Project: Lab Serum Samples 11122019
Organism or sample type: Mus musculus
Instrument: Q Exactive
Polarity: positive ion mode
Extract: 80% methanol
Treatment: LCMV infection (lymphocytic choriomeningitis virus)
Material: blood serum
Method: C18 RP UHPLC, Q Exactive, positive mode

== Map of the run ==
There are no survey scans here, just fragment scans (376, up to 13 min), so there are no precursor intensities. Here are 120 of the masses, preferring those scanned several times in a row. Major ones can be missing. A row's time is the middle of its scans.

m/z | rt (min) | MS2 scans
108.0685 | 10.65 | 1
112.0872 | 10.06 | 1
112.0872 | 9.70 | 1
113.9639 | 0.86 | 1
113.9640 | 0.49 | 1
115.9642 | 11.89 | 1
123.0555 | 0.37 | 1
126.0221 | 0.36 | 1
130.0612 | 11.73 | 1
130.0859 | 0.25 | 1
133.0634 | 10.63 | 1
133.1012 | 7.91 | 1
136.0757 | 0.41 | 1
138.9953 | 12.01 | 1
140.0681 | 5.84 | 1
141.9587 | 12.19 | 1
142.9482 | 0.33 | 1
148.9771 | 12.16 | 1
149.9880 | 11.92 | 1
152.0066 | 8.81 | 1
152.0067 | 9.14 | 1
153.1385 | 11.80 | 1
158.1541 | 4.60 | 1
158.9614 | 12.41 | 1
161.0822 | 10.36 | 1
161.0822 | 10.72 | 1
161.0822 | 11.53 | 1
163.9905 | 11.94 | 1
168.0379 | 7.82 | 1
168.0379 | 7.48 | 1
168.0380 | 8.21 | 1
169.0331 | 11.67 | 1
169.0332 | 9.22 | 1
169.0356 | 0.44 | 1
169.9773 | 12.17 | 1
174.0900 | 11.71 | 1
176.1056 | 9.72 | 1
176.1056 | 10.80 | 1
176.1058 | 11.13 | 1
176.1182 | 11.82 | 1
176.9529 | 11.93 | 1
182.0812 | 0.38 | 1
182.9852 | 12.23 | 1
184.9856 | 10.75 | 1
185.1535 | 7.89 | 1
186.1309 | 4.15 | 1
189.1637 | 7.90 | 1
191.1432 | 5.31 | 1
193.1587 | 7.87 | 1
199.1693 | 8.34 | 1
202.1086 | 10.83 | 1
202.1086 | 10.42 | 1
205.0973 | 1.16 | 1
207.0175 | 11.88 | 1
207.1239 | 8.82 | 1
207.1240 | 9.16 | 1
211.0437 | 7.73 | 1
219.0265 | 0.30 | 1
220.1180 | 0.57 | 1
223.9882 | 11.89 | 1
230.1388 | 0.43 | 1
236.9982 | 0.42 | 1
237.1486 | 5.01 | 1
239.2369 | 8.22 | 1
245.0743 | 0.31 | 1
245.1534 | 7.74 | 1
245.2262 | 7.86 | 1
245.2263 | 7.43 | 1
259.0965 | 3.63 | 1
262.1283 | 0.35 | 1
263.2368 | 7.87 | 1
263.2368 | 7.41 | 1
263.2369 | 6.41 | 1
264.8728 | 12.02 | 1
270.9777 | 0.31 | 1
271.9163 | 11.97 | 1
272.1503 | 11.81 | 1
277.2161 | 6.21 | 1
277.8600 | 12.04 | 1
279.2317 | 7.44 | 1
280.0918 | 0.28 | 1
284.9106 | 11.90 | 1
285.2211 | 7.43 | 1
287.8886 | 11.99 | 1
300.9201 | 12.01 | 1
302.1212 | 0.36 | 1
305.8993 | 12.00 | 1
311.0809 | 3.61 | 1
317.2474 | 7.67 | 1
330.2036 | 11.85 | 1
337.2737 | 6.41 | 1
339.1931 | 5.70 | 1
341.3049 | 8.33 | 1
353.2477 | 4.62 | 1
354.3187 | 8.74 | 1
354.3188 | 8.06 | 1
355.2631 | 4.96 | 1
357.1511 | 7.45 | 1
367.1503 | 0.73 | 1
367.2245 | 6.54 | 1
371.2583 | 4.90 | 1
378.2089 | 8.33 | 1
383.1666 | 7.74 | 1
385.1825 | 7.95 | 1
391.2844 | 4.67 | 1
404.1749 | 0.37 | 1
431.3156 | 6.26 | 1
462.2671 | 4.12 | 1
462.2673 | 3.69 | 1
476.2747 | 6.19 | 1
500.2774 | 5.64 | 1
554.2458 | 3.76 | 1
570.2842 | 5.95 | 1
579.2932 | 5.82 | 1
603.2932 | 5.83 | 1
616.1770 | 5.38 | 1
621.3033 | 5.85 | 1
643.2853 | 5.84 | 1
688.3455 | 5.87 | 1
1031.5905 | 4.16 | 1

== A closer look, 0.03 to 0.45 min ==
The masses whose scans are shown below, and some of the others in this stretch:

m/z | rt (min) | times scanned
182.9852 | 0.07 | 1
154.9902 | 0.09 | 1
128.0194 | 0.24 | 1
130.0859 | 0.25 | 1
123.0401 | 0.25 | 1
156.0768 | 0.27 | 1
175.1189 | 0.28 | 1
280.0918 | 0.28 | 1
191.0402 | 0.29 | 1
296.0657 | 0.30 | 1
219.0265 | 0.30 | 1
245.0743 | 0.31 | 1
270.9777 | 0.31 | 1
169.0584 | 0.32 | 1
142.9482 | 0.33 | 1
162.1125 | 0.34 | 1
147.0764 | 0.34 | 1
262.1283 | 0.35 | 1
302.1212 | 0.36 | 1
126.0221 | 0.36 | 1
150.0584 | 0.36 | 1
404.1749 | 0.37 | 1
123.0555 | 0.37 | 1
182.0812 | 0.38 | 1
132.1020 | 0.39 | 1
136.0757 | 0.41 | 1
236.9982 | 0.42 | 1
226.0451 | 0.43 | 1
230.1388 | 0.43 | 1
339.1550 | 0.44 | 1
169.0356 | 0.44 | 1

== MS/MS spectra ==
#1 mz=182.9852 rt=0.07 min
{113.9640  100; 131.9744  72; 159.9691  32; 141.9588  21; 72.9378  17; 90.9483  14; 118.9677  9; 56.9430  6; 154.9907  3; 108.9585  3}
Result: Reads as inorganic or metal-containing ion. Confidence 0.80.

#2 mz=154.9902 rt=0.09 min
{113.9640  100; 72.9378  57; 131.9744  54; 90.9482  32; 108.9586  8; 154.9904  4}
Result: Reads as inorganic or metal-containing ion. Confidence 0.80.

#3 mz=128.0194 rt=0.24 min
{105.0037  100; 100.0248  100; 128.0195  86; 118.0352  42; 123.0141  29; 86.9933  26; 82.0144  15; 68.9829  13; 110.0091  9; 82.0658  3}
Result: Probably not a sample metabolite as such: magnesium adduct ion, MgC3H6NO3+. Confidence 0.73.

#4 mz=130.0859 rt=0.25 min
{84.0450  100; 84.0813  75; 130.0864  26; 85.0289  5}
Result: [M+H]+ of C6H11NO2; best candidate, uncertain: Pipecolic acid, O=C(O)C1CCCCN1. Confidence 0.70. Likely class: Carboxylic acids and derivatives.
Peaks: 130.0864: C6H12NO2+ (precursor); 85.0289: C4H5O2+; 84.0813: C5H10N+; 84.0450: C4H6NO+
Chance of each structure for C6H11NO2 [M+H]+: Pipecolic acid, O=C(O)C1CCCCN1: 0.70; something else: 0.30

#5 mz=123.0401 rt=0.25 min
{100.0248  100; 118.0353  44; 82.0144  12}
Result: Probably not a sample metabolite as such: magnesium adduct ion, MgC4H7N2O+. Confidence 0.89.

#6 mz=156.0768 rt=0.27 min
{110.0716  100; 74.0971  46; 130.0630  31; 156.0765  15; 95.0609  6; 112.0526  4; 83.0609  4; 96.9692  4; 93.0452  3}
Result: [M+H]+ of C6H9N3O2, probably histidine, NC(Cc1c[nH]cn1)C(=O)O. Confidence 0.89. Likely class: Carboxylic acids and derivatives.
Peaks: 156.0765: C6H10N3O2+ (precursor); 110.0716: C5H8N3+ histidine immonium; 95.0609: C5H7N2+
Chance of each structure for C6H9N3O2 [M+H]+: histidine, NC(Cc1c[nH]cn1)C(=O)O: 0.89; something else: 0.11

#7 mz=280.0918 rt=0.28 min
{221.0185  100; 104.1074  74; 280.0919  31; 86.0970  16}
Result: Glycero-3-phosphocholine, C[N+](C)(C)CCOP(=O)([O-])OCC(O)CO; C8H20NO6P, [M+Na]+. No standard was run. Confidence 0.98. Likely class: Glycerophospholipids.
Peaks: 280.0919: C8H20NNaO6P+ (precursor); 221.0185: C5H11NaO6P+ (piece *CCOP(=O)([O-])OCC(O)CO); 104.1074: C5H14NO+ choline; 86.0970: C5H12N+
Chance of each structure for C8H20NO6P [M+Na]+: Glycero-3-phosphocholine, C[N+](C)(C)CCOP(=O)([O-])OCC(O)CO: 0.98; something else: 0.02

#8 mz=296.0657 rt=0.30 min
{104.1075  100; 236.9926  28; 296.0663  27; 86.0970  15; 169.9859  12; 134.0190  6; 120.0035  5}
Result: Appears at about the same time as scan 7, and together they fit one molecule, C8H20NO6P, as [M+Na]+ there and [M+K]+ here. [M+K]+ of C8H20NO6P, probably Glycero-3-phosphocholine, C[N+](C)(C)CCOP(=O)([O-])OCC(O)CO. Confidence 0.79.
Peaks: 296.0663: C8H20KNO6P+ (precursor); 236.9926: C5H11KO6P+ (piece *CCOP(=O)([O-])OCC(O)CO); 104.1075: C5H14NO+ choline; 86.0970: C5H12N+
Chance of each structure for C8H20NO6P [M+K]+: Glycero-3-phosphocholine, C[N+](C)(C)CCOP(=O)([O-])OCC(O)CO: 0.79; something else: 0.21

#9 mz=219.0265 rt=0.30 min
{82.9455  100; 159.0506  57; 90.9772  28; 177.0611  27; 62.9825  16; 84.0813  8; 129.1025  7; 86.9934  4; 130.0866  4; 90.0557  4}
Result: No formula scored well. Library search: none.

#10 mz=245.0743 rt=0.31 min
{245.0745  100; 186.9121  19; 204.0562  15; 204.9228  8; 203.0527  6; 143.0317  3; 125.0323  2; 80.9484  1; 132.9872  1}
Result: Ion formula probably C7H14N2NaO6+.

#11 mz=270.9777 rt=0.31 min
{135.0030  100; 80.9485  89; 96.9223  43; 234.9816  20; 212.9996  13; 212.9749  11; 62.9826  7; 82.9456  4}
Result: Reads as inorganic or metal-containing ion. Confidence 0.80.

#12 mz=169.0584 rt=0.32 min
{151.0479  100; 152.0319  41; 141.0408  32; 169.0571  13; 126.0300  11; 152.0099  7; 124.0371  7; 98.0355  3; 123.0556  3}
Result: [M+Na]+ of C5H10N2O3, probably Glutamine, NC(=O)CCC(N)C(=O)O. Confidence 0.83.
Peaks: 169.0571: C5H10N2NaO3+ (precursor); 152.0319: C5H7NNaO3+; 151.0479: C5H8N2NaO2+; 124.0371: C4H7NNaO2+
Chance of each structure for C5H10N2O3 [M+Na]+: Glutamine, NC(=O)CCC(N)C(=O)O: 0.83; something else: 0.17

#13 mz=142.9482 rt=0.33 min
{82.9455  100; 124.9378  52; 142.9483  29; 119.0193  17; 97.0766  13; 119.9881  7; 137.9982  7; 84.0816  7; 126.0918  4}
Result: Precursor loses H2O to 124.9378. No formula scored well. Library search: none.

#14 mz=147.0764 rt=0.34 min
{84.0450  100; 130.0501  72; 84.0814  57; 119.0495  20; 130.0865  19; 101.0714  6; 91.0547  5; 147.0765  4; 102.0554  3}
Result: Appears at about the same time as scan 12, and together they fit one molecule, C5H10N2O3, as [M+Na]+ there and [M+H]+ here. [M+H]+, C5H10N2O3, N=C(O)CCC(N)C(=O)O, Glutamine [level 2]. Class: Organic acids and derivatives > Carboxylic acids and derivatives.
Peaks: 147.0765: C5H11N2O3+ (precursor); 130.0501: C5H8NO3+; 102.0554: C4H8NO2+; 101.0714: C4H9N2O+; 84.0450: C4H6NO+

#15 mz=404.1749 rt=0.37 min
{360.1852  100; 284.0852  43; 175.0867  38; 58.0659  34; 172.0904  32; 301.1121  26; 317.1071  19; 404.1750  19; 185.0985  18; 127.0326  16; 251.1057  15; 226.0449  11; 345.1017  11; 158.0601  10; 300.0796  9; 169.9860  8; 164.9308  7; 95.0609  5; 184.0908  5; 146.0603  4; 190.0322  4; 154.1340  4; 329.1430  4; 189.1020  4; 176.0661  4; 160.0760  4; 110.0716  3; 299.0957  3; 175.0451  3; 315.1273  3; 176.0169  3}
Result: Precursor loses CO2 to 360.1852, C3H9N to 345.1017. Low-mass fragments fit 158.0601 C10H8NO+. No formula scored well. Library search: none.

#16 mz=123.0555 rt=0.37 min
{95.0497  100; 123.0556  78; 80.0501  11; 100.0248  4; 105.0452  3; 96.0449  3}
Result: Composition C6H7N2O+; not identified further.

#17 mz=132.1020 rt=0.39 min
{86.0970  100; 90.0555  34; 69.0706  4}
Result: Tentatively Leucine, CC(C)CC(N)C(=O)O or a related isomer (C6H13NO2, [M+H]+). Confidence 0.55.
Peaks: 90.0555: C3H8NO2+; 86.0970: C5H12N+; 69.0706: C5H9+

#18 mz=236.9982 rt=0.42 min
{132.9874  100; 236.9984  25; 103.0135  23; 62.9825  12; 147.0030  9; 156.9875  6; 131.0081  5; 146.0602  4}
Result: Reads as inorganic or metal-containing ion. Confidence 0.80.

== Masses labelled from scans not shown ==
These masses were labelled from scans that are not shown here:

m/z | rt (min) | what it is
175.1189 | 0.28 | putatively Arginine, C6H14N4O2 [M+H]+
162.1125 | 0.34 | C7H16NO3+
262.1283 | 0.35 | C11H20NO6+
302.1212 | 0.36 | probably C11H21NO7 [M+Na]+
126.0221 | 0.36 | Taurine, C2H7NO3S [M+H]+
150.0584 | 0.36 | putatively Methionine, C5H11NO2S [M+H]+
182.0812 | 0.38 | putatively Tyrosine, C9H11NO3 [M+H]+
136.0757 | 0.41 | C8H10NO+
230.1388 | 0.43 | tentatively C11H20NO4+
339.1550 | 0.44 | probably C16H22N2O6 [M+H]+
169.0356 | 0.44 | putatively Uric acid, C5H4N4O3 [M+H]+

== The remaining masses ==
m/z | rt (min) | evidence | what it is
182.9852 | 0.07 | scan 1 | probably an inorganic or metal-containing ion
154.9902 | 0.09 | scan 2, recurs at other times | probably an inorganic or metal-containing ion (perhaps background, or a peak's tail)
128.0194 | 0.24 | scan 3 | probably a magnesium adduct ion
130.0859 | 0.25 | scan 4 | tentatively Pipecolic acid, C6H11NO2 [M+H]+
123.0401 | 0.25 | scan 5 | probably a magnesium adduct ion
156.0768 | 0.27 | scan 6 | likely histidine, C6H9N3O2 [M+H]+
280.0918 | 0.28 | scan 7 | Glycero-3-phosphocholine, C8H20NO6P [M+Na]+
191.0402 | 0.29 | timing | probably [M+2Na-H]+ of the molecule that gives 147.0764 (putatively Glutamine)
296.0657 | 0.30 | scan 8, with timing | probably [M+K]+ of the molecule that gives 280.0918 (Glycero-3-phosphocholine)
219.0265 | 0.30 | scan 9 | no label
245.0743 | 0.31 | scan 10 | tentatively C7H14N2NaO6+
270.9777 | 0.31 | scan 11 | probably an inorganic or metal-containing ion
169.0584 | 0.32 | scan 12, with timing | probably [M+Na]+ of the molecule that gives 147.0764 (putatively Glutamine)
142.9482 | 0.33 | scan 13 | no label
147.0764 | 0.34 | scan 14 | putatively Glutamine, C5H10N2O3 [M+H]+
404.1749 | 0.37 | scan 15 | no label
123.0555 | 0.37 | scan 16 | probably C6H7N2O+
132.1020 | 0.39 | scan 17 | tentatively Leucine or an isomer, C6H13NO2 [M+H]+
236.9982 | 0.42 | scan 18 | probably an inorganic or metal-containing ion
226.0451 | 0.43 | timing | probably [M+2Na-H]+ of the molecule that gives 182.0812 (putatively Tyrosine)

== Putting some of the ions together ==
- At 0.28 min, 2 masses probably come from one molecule, Glycero-3-phosphocholine (C8H20NO6P): 280.0918 [M+Na]+ and 296.0657 [M+K]+.
- At 0.34 min, 3 masses probably come from one molecule, putatively Glutamine (C5H10N2O3): 147.0764 [M+H]+, 169.0584 [M+Na]+ and 191.0402 [M+2Na-H]+.
- At 0.38 min, 2 masses probably come from one molecule, putatively Tyrosine (C9H11NO3): 182.0812 [M+H]+ and 226.0451 [M+2Na-H]+.